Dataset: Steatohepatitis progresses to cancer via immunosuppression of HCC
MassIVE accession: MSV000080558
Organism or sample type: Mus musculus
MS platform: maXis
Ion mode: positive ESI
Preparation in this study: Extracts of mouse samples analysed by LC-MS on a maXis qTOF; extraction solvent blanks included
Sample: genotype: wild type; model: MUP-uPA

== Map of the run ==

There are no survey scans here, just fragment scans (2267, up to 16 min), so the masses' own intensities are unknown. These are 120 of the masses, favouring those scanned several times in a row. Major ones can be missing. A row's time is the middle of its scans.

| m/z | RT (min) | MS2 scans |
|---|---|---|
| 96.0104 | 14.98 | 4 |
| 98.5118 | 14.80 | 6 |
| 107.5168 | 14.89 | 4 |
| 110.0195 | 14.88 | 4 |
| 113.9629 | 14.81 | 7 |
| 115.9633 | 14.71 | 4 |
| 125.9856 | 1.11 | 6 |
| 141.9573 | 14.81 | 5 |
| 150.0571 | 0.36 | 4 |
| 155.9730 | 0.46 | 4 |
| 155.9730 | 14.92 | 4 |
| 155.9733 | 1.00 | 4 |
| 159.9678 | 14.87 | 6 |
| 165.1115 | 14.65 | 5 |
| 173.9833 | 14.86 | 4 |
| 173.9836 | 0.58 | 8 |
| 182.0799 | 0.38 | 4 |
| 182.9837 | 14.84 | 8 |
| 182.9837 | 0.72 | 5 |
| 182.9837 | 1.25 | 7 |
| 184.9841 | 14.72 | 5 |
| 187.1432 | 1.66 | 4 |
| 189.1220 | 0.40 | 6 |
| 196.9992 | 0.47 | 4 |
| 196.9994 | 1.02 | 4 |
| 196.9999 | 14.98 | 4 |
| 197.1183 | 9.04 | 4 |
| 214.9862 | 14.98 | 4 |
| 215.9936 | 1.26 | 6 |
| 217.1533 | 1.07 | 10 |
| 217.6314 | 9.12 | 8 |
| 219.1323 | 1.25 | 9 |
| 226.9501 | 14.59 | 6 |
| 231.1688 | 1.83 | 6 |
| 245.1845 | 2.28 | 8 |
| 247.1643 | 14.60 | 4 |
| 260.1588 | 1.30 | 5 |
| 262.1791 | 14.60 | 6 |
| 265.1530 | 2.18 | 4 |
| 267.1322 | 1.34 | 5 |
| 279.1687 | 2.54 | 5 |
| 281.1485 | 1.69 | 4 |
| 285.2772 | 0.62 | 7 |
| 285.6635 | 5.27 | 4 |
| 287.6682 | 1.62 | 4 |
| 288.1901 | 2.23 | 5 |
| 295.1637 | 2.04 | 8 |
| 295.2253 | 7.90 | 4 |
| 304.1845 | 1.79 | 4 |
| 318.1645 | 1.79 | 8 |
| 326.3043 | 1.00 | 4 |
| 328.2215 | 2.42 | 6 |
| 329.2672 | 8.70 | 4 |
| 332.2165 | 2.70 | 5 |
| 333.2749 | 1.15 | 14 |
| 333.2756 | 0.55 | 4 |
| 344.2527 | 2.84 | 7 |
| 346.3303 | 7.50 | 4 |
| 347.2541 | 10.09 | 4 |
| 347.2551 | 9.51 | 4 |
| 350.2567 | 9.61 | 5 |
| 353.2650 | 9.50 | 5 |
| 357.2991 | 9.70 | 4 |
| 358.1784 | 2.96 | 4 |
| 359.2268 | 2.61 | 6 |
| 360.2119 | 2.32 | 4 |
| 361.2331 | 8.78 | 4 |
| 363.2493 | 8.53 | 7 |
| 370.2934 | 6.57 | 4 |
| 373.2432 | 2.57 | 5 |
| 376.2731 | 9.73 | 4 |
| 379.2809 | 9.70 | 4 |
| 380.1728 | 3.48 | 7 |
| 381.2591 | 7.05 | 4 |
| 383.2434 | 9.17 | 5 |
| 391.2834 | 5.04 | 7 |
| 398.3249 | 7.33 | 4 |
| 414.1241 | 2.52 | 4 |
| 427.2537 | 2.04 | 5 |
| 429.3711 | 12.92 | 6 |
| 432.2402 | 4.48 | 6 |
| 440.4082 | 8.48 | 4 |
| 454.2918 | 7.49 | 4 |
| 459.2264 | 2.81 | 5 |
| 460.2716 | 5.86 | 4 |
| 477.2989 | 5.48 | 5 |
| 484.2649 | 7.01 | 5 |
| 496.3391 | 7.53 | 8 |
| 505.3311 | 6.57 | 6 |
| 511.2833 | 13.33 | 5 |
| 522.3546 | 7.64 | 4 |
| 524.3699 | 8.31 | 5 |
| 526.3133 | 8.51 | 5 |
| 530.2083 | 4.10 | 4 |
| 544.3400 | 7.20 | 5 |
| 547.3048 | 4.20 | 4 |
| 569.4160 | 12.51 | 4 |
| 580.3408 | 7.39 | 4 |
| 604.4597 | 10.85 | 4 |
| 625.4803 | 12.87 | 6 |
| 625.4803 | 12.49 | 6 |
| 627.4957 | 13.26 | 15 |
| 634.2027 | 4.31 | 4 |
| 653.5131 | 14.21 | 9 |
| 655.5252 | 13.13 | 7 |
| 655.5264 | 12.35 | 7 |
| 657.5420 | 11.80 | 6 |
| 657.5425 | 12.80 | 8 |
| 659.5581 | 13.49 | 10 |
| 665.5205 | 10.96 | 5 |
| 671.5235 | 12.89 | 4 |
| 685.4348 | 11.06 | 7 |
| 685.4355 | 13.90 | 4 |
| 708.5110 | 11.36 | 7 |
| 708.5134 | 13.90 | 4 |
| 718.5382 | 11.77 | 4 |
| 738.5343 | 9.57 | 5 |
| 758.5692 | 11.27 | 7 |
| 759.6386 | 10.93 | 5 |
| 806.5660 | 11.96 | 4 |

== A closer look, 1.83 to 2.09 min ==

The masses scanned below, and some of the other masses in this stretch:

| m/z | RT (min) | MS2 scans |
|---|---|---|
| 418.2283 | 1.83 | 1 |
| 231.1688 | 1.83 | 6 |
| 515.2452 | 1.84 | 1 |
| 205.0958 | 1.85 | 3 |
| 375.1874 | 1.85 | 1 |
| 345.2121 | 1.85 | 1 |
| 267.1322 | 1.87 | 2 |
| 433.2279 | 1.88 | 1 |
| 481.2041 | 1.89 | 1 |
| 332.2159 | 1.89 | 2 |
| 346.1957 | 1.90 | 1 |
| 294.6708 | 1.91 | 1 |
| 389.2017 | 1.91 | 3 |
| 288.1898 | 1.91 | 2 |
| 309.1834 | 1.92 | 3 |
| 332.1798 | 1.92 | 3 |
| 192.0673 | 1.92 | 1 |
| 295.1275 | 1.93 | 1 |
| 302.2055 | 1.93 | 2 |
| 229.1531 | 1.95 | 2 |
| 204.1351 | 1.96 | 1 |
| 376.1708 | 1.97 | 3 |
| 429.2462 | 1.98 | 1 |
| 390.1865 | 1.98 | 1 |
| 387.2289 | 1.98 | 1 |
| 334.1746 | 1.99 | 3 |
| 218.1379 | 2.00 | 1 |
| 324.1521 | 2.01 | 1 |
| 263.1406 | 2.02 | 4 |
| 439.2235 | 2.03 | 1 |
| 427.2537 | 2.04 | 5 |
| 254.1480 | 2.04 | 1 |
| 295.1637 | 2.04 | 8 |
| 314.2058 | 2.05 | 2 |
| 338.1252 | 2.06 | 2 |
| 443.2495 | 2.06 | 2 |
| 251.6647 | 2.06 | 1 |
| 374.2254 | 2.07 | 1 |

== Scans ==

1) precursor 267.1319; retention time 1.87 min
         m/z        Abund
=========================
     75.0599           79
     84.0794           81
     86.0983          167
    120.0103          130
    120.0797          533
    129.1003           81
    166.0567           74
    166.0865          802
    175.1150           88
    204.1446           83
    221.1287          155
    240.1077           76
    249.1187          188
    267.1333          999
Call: Best ion formula, uncertain: C13H19N2O4+. Estimated probability 0.57. Likely class: Carboxylic acids and derivatives.
Peak formulas, by exact mass:
267.1333 C13H19N2O4+ precursor
221.1287 C12H17N2O2+ loss of CH2O2
166.0865 C9H12NO2+
129.1003 C6H13N2O+
120.0797 C8H10N+
84.0794 C5H10N+
Possible structures for C13H18N2O4 [M+H]+ (probability):
H-Thr-Phe-OH, CC(O)C(N)C(=O)NC(Cc1ccccc1)C(=O)O: 0.22
not listed: 0.78

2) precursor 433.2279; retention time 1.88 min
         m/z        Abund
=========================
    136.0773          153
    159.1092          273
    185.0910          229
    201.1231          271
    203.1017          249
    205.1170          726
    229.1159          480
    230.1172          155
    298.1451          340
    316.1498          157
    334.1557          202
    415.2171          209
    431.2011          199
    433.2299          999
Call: Precursor loses H2O to 415.2171.

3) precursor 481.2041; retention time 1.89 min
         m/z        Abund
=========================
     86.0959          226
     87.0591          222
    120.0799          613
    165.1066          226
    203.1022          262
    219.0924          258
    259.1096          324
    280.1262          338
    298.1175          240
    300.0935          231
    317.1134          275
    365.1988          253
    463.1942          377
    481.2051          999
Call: Precursor loses H2O to 463.1942. Small ions: 86.0959 C5H12N+.

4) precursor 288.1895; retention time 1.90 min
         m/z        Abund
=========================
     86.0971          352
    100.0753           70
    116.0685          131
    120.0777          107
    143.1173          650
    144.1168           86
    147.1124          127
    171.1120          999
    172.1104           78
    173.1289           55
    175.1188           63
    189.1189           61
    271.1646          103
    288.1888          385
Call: Likely formula C13H25N3O4 ([M+H]+, ion C13H26N3O4+). Estimated probability 0.90.
Peak formulas, by exact mass:
288.1888 C13H26N3O4+ precursor
271.1646 C13H23N2O4+ loss of NH3
173.1289 C8H17N2O2+
172.1104 C12H14N+
171.1120 C8H15N2O2+
147.1124 C6H15N2O2+
143.1173 C7H15N2O+
116.0685 C5H10NO2+
100.0753 C5H10NO+
86.0971 C5H12N+
Possible structures for C13H25N3O4 [M+H]+ (probability):
Gly-Leu-Val, CC(C)CC(NC(=O)CN)C(=O)NC(C(=O)O)C(C)C: 0.06
Gly-Ile-Val, CCC(C)C(NC(=O)CN)C(=O)NC(C(=O)O)C(C)C: 0.04
not listed: 0.90

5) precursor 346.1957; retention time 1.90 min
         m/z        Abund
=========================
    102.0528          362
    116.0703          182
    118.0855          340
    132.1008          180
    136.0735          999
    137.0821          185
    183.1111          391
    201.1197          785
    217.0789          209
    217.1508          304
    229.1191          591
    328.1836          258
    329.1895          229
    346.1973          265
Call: Best ion formula, uncertain: C15H28N3O6+. This scan alone may not settle the call. Estimated probability 0.77.
Peak formulas, by exact mass:
346.1973 C15H28N3O6+ precursor
328.1836 C15H26N3O5+ loss of H2O
217.0789 C8H13N2O5+
183.1111 C9H15N2O2+
136.0735 C8H10NO+
132.1008 C6H14NO2+
118.0855 C5H12NO2+
116.0703 C5H10NO2+
102.0528 C4H8NO2+

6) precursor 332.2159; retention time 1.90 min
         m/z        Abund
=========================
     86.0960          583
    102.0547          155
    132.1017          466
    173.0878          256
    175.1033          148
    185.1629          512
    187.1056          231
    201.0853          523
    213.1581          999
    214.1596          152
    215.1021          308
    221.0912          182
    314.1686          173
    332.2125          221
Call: Likely formula C15H29N3O5 ([M+H]+, ion C15H30N3O5+). Estimated probability 0.87.
Peak formulas, by exact mass:
332.2125 C15H30N3O5+ precursor
215.1021 C9H15N2O4+
213.1581 C11H21N2O2+
201.0853 C8H13N2O4+
187.1056 C8H15N2O3+
185.1629 C10H21N2O+
132.1017 C6H14NO2+
102.0547 C4H8NO2+
86.0960 C5H12N+

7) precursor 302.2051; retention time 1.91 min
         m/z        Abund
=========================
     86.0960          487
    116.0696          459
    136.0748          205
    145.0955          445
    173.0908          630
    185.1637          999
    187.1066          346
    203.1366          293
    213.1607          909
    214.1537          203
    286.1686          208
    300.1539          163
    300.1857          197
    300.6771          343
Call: Likely formula C14H27N3O4 ([M+H]+, ion C14H28N3O4+). This scan alone may not settle the call. Estimated probability 0.91.
Peak formulas, by exact mass:
214.1537 C10H20N3O2+ loss of C4H8O2
213.1607 C11H21N2O2+ loss of C3H7NO2
203.1366 C9H19N2O3+ loss of C5H9NO
187.1066 C8H15N2O3+
185.1637 C10H21N2O+
173.0908 C7H13N2O3+
145.0955 C6H13N2O2+
136.0748 C8H10NO+
116.0696 C5H10NO2+
86.0960 C5H12N+

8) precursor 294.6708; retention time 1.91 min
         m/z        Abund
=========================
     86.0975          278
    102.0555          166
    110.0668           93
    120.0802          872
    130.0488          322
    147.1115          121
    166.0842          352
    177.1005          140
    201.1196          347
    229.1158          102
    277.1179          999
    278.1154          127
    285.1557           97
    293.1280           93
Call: Small ions: 86.0975 C5H12N+. Possible markers: 86.0975 (leucine or isoleucine immonium).

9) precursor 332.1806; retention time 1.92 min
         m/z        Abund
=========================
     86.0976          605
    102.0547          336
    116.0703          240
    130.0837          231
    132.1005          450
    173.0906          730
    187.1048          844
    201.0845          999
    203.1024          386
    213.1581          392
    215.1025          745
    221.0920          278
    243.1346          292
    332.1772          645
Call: Likely formula C14H25N3O6 ([M+H]+, ion C14H26N3O6+). Estimated probability 0.96.
Peak formulas, by exact mass:
332.1772 C14H26N3O6+ precursor
221.0920 C11H13N2O3+
215.1025 C9H15N2O4+
213.1581 C11H21N2O2+
203.1024 C8H15N2O4+
201.0845 C8H13N2O4+
187.1048 C8H15N2O3+
173.0906 C7H13N2O3+
132.1005 C6H14NO2+
130.0837 C6H12NO2+
116.0703 C5H10NO2+
102.0547 C4H8NO2+
86.0976 C5H12N+

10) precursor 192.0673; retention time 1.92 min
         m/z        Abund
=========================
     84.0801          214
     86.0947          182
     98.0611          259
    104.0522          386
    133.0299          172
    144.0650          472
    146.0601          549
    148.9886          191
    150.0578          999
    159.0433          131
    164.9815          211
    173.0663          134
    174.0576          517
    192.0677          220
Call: Tentatively N-acetyl-dl-methionine, CSCCC(NC(C)=O)C(=O)O (C7H13NO3S, [M+H]+). Estimated probability 0.58.
Peak formulas, by exact mass:
192.0677 C7H14NO3S+ precursor
174.0576 C7H12NO2S+ loss of H2O
150.0578 C5H12NO2S+ loss of C2H2O
144.0650 C6H10NO3+ loss of CH4S
133.0299 C5H9O2S+ loss of C2H5NO
104.0522 C4H10NS+ loss of C3H4O3
98.0611 C5H8NO+ loss of C2H6O2S
86.0947 C5H12N+
84.0801 C5H10N+
Possible structures for C7H13NO3S [M+H]+ (probability):
N-acetyl-dl-methionine, CSCCC(NC(C)=O)C(=O)O: 0.58
2-(butanoylamino)-3-sulfanylpropanoic acid, CCCC(=O)NC(CS)C(=O)O: 0.10
not listed: 0.32

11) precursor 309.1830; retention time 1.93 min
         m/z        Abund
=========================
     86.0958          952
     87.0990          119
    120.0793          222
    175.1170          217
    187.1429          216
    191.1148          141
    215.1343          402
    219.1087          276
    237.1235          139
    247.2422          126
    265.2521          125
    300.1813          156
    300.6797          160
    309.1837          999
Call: Small ions: 86.0958 C5H12N+. Possible markers: 86.0958 (leucine or isoleucine immonium). Candidate ion formulas, none certain: C13H29N2O4S+ 0.14.

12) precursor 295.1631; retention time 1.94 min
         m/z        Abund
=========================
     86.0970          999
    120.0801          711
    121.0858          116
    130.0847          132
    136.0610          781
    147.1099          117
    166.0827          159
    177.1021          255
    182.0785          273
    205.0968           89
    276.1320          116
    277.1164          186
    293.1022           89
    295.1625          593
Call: [M+H]+ of C15H22N2O4; probably H-Leu-Tyr-OH, CC(C)CC(N)C(=O)NC(Cc1ccc(O)cc1)C(=O)O or a near isomer. Estimated probability 0.77. Likely class: Carboxylic acids and derivatives.
Peak formulas, by exact mass:
295.1625 C15H23N2O4+ precursor
205.0968 C11H13N2O2+ loss of C4H10O2
182.0785 C9H12NO3+
177.1021 C10H13N2O+
136.0610 C4H10NO4+
130.0847 C6H12NO2+
120.0801 C8H10N+
86.0970 C5H12N+
Possible structures for C15H22N2O4 [M+H]+ (probability):
H-Leu-Tyr-OH, CC(C)CC(N)C(=O)NC(Cc1ccc(O)cc1)C(=O)O: 0.19
Ile-Tyr, CCC(C)C(N)C(=O)NC(Cc1ccc(O)cc1)C(=O)O: 0.10
not listed: 0.71

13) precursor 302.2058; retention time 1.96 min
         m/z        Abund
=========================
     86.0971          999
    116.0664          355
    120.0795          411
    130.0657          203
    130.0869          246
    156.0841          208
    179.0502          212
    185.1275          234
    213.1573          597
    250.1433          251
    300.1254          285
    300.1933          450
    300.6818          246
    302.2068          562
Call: Best ion formula, uncertain: C14H28N3O4+. This scan alone may not settle the call.

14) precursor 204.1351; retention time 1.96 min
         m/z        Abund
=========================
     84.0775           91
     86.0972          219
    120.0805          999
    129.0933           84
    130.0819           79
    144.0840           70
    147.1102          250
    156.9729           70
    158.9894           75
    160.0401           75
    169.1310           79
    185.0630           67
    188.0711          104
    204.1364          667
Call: Small ions: 86.0972 C5H12N+. Possible markers: 86.0972 (leucine or isoleucine immonium).

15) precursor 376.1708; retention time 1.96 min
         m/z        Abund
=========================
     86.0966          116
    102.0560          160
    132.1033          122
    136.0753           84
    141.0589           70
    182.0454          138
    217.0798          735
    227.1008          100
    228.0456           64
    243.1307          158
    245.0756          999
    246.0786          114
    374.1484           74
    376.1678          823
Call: Best ion formula, uncertain: C15H26N3O8+. This spectrum alone may not be enough to confirm it. Estimated probability 0.53.
Peak formulas, by exact mass:
376.1678 C15H26N3O8+ precursor
245.0756 C9H13N2O6+
243.1307 C11H19N2O4+
228.0456 C4H10N3O8+
227.1008 C10H15N2O4+
217.0798 C8H13N2O5+
182.0454 C8H8NO4+
136.0753 C8H10NO+
102.0560 C4H8NO2+
86.0966 C5H12N+

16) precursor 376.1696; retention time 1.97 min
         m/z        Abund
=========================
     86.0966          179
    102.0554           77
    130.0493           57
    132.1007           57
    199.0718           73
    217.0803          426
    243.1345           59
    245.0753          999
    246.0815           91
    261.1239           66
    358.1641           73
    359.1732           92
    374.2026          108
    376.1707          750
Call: Small ions: 102.0554 C4H8NO2+, 86.0966 C5H12N+. Possible markers: 86.0966 (leucine or isoleucine immonium).

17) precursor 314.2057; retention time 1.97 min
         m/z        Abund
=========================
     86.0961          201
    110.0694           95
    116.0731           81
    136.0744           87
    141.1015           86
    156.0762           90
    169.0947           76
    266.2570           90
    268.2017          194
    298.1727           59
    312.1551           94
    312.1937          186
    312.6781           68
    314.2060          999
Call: Best ion formula, uncertain: C15H28N3O4+. This scan alone may not settle the call.

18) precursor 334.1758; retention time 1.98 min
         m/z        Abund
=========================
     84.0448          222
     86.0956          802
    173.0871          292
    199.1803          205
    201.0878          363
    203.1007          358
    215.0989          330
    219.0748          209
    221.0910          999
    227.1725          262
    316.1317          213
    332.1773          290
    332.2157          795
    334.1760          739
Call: Likely formula C17H23N3O4 ([M+H]+, ion C17H24N3O4+). This scan alone may not settle the call. Estimated probability 0.75.
Peak formulas, by exact mass:
334.1760 C17H24N3O4+ precursor
221.0910 C11H13N2O3+
219.0748 C11H11N2O3+
215.0989 C9H15N2O4+
203.1007 C8H15N2O4+
86.0956 C5H12N+
84.0448 C4H6NO+

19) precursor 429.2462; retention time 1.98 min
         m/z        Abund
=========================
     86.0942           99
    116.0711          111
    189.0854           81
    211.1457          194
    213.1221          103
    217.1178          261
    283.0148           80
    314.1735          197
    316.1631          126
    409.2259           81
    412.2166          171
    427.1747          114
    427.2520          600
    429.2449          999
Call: Precursor loses NH3 to 412.2166. Small ions: 116.0711 C5H10NO2+, 86.0942 C5H12N+. Possible markers: 86.0942 (leucine or isoleucine immonium).

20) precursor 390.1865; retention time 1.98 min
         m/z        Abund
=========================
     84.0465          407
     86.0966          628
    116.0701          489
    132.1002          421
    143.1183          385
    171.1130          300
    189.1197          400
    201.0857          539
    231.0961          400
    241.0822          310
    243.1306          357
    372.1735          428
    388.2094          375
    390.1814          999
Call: Best ion formula, uncertain: C16H28N3O8+. This spectrum alone may not be enough to confirm it. Estimated probability 0.69.
Peak formulas, by exact mass:
390.1814 C16H28N3O8+ precursor
372.1735 C16H26N3O7+ loss of H2O
243.1306 C11H19N2O4+
231.0961 C9H15N2O5+
201.0857 C8H13N2O4+
171.1130 C8H15N2O2+
143.1183 C7H15N2O+
132.1002 C6H14NO2+
116.0701 C5H10NO2+
86.0966 C5H12N+

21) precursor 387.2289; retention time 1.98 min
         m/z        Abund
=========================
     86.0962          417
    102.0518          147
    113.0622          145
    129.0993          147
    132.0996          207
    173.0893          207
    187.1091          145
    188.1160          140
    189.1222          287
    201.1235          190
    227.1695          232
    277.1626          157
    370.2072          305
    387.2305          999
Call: Small ions: 86.0962 C5H12N+. Possible markers: 86.0962 (leucine or isoleucine immonium).

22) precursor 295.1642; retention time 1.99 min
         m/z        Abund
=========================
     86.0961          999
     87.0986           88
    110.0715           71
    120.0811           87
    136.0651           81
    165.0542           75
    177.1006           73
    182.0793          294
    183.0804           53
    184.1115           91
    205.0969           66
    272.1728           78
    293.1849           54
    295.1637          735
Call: Likely formula C15H22N2O4 ([M+H]+, ion C15H23N2O4+). Estimated probability 0.86.
Peak formulas, by exact mass:
295.1637 C15H23N2O4+ precursor
205.0969 C11H13N2O2+ loss of C4H10O2
184.1115 C13H14N+
182.0793 C9H12NO3+
177.1006 C10H13N2O+
165.0542 C9H9O3+
120.0811 C8H10N+
86.0961 C5H12N+
Possible structures for C15H22N2O4 [M+H]+ (probability):
H-Leu-Tyr-OH, CC(C)CC(N)C(=O)NC(Cc1ccc(O)cc1)C(=O)O: 0.19
Ile-Tyr, CCC(C)C(N)C(=O)NC(Cc1ccc(O)cc1)C(=O)O: 0.06
not listed: 0.75

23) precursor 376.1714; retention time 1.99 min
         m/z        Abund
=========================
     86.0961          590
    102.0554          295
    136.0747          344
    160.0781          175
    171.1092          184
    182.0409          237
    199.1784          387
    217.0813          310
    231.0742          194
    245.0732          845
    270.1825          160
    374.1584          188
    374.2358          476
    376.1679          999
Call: Best ion formula, uncertain: C15H26N3O8+. This spectrum alone may not be enough to confirm it. Estimated probability 0.54.
Peak formulas, by exact mass:
376.1679 C15H26N3O8+ precursor
270.1825 C13H24N3O3+
245.0732 C9H13N2O6+
231.0742 C12H11N2O3+
217.0813 C8H13N2O5+
199.1784 C11H23N2O+
136.0747 C8H10NO+
102.0554 C4H8NO2+
86.0961 C5H12N+

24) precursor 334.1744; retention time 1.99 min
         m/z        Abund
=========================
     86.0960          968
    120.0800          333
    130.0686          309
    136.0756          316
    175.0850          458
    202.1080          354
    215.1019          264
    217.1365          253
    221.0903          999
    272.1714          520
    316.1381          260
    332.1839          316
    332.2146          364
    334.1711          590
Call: Likely formula C17H23N3O4 ([M+H]+, ion C17H24N3O4+). This scan alone may not settle the call. Estimated probability 0.75.
Peak formulas, by exact mass:
334.1711 C17H24N3O4+ precursor
221.0903 C11H13N2O3+
215.1019 C9H15N2O4+
202.1080 C9H16NO4+
175.0850 C10H11N2O+
136.0756 C8H10NO+
120.0800 C8H10N+
86.0960 C5H12N+

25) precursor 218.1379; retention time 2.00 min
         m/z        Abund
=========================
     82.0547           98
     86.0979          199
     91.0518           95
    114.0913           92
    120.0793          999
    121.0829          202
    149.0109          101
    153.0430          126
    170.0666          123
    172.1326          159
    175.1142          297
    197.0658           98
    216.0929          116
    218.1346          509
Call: Precursor loses CH2O2 to 172.1326. Candidate ion formulas, none certain: C10H20NO4+ 0.18.

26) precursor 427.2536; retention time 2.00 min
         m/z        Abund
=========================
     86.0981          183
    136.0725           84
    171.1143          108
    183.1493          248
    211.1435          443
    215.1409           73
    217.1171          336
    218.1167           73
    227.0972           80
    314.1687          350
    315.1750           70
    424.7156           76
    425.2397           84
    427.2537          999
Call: Best ion formula, uncertain: C20H35N4O6+. Estimated probability 0.58.
Peak formulas, by exact mass:
427.2537 C20H35N4O6+ precursor
314.1687 C14H24N3O5+
227.0972 C5H15N4O6+
218.1167 C13H16NO2+
217.1171 C9H17N2O4+
215.1409 C15H19O+
211.1435 C11H19N2O2+
183.1493 C10H19N2O+
171.1143 C13H15+
Possible structures for C20H34N4O6 [M+H]+ (probability):
CCC(C)C(N)C(=O)N1CCCC1C(=O)NC(C(=O)N1CCCC1C(=O)O)C(C)O (in silico): 0.05
CCC(C)C(N)C(=O)N1CCCC1C(=O)N1CCCC1C(=O)NC(C(=O)O)C(C)O (in silico): 0.03
CC(C)CC(N)C(=O)N1CCCC1C(=O)N1CCCC1C(=O)NC(C(=O)O)C(C)O (in silico): 0.03
not listed: 0.89

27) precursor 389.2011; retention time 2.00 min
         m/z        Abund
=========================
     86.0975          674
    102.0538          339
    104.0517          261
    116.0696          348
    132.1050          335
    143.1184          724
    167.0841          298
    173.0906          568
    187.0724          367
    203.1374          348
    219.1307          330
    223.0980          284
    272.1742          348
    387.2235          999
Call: Small ions: 116.0696 C5H10NO2+, 102.0538 C4H8NO2+, 86.0975 C5H12N+. Possible markers: 86.0975 (leucine or isoleucine immonium).

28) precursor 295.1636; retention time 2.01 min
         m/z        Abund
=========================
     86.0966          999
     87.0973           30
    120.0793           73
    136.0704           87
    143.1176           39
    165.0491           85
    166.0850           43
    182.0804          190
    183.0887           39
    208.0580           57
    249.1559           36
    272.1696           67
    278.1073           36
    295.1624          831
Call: Tentatively H-Leu-Tyr-OH, CC(C)CC(N)C(=O)NC(Cc1ccc(O)cc1)C(=O)O or a related isomer (C15H22N2O4, [M+H]+). Estimated probability 0.65.
Peak formulas, by exact mass:
295.1624 C15H23N2O4+ precursor
208.0580 C10H10NO4+ loss of C5H13N
182.0804 C9H12NO3+
166.0850 C9H12NO2+
120.0793 C8H10N+
86.0966 C5H12N+

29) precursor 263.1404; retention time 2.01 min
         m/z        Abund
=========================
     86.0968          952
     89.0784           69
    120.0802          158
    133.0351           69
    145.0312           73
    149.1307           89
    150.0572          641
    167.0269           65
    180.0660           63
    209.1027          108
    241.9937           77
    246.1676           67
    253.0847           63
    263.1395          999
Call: Best ion formula, uncertain: C11H23N2O3S+. Estimated probability 0.61.
Peak formulas, by exact mass:
263.1395 C11H23N2O3S+ precursor
180.0660 C6H14NO3S+ loss of C5H9N
150.0572 C5H12NO2S+
145.0312 C6H9O2S+
120.0802 C8H10N+
86.0968 C5H12N+
Possible structures for C11H22N2O3S [M+H]+ (probability):
Leu-met, CSCCC(NC(=O)C(N)CC(C)C)C(=O)O: 0.19
H-Ile-Met-OH, CCC(C)C(N)C(=O)NC(CCSC)C(=O)O: 0.04
CCCCC(N)C(=O)NC(CCSC)C(=O)O: 0.03
not listed: 0.74

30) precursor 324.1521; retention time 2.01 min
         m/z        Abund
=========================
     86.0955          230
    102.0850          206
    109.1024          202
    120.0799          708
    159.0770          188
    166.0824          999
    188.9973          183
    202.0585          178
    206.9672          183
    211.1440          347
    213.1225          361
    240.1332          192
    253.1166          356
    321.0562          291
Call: Likely formula C15H21N3O5 ([M+H]+, ion C15H22N3O5+). This scan alone may not settle the call. Estimated probability 0.77.
Peak formulas, by exact mass:
253.1166 C12H17N2O4+ loss of C3H5NO
240.1332 C11H18N3O3+ loss of C4H4O2
213.1225 C10H17N2O3+
211.1440 C11H19N2O2+
159.0770 C6H11N2O3+
120.0799 C8H10N+
86.0955 C5H12N+
Possible structures for C15H21N3O5 [M+H]+ (probability):
Ala-Ser-Phe, CC(N)C(=O)NC(CO)C(=O)NC(Cc1ccccc1)C(=O)O: 0.35
not listed: 0.65

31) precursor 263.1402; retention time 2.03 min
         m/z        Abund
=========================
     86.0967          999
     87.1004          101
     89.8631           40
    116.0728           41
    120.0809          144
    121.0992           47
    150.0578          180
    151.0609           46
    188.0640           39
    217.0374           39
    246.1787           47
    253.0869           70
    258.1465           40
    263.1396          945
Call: Best ion formula, uncertain: C11H23N2O3S+. Estimated probability 0.55.
Peak formulas, by exact mass:
263.1396 C11H23N2O3S+ precursor
150.0578 C5H12NO2S+
121.0992 C9H13+
120.0809 C8H10N+
86.0967 C5H12N+
Possible structures for C11H22N2O3S [M+H]+ (probability):
Leu-met, CSCCC(NC(=O)C(N)CC(C)C)C(=O)O: 0.10
H-Ile-Met-OH, CCC(C)C(N)C(=O)NC(CCSC)C(=O)O: 0.05
not listed: 0.85

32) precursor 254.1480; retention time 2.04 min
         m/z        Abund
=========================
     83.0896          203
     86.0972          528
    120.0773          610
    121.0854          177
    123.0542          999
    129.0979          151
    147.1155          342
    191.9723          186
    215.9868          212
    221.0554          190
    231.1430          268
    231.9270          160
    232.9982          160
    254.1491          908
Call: Likely formula C12H19N3O3 ([M+H]+, ion C12H20N3O3+). This scan alone may not settle the call. Estimated probability 0.82.
Peak formulas, by exact mass:
254.1491 C12H20N3O3+ precursor
147.1155 C11H15+
123.0542 C6H7N2O+
121.0854 C5H13O3+
86.0972 C5H12N+

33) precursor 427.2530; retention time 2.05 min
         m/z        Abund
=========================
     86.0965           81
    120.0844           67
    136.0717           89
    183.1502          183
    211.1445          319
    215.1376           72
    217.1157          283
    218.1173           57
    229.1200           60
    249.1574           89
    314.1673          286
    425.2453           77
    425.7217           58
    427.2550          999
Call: Likely formula C20H34N4O6 ([M+H]+, ion C20H35N4O6+). This scan alone may not settle the call. Estimated probability 0.92.
Peak formulas, by exact mass:
427.2550 C20H35N4O6+ precursor
314.1673 C14H24N3O5+
249.1574 C14H21N2O2+
229.1200 C15H17O2+
217.1157 C9H17N2O4+
215.1376 C10H19N2O3+
136.0717 C3H10N3O3+
86.0965 C5H12N+
Possible structures for C20H34N4O6 [M+H]+ (probability):
CCC(C)C(N)C(=O)N1CCCC1C(=O)N1CCCC1C(=O)NC(C(=O)O)C(C)O (in silico): 0.08
CC(C)CC(N)C(=O)N1CCCC1C(=O)N1CCCC1C(=O)NC(C(=O)O)C(C)O (in silico): 0.05
not listed: 0.87

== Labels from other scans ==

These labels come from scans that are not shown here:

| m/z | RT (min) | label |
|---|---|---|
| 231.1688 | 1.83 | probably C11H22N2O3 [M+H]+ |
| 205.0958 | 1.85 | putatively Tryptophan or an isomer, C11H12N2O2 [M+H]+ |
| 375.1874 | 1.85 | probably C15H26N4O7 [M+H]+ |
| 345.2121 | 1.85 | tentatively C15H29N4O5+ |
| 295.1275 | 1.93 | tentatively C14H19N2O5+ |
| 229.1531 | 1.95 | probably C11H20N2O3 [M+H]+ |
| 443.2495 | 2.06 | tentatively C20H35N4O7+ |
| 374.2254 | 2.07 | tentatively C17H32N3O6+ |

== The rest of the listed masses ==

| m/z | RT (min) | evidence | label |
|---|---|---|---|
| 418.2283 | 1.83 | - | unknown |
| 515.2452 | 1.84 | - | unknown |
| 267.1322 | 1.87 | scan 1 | tentatively C13H19N2O4+ |
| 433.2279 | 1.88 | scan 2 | unknown |
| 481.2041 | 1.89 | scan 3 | unknown |
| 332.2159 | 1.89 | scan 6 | probably C15H29N3O5 [M+H]+ |
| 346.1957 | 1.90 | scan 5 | tentatively C15H28N3O6+ |
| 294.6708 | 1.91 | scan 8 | unknown |
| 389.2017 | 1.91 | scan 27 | unknown |
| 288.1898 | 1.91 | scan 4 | probably C13H25N3O4 [M+H]+ |
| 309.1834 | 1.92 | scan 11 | unknown |
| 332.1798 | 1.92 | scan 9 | probably C14H25N3O6 [M+H]+ |
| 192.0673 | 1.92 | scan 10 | tentatively N-acetyl-dl-methionine, C7H13NO3S [M+H]+ |
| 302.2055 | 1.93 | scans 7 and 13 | probably C14H27N3O4 [M+H]+ |
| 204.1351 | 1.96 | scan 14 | unknown |
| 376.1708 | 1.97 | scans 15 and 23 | tentatively C15H26N3O8+ |
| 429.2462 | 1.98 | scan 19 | unknown |
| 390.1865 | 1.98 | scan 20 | tentatively C16H28N3O8+ |
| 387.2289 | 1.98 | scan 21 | unknown |
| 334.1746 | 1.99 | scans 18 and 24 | probably C17H23N3O4 [M+H]+ |
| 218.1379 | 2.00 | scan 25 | unknown |
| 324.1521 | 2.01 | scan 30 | probably C15H21N3O5 [M+H]+ |
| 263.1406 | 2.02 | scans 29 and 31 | tentatively C11H23N2O3S+ |
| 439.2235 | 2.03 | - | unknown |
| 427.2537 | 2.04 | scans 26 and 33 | probably C20H34N4O6 [M+H]+ |
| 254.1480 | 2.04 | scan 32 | probably C12H19N3O3 [M+H]+ |
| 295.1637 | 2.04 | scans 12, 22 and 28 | likely H-Leu-Tyr-OH or an isomer, C15H22N2O4 [M+H]+ |
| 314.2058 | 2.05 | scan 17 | tentatively C15H28N3O4+ |
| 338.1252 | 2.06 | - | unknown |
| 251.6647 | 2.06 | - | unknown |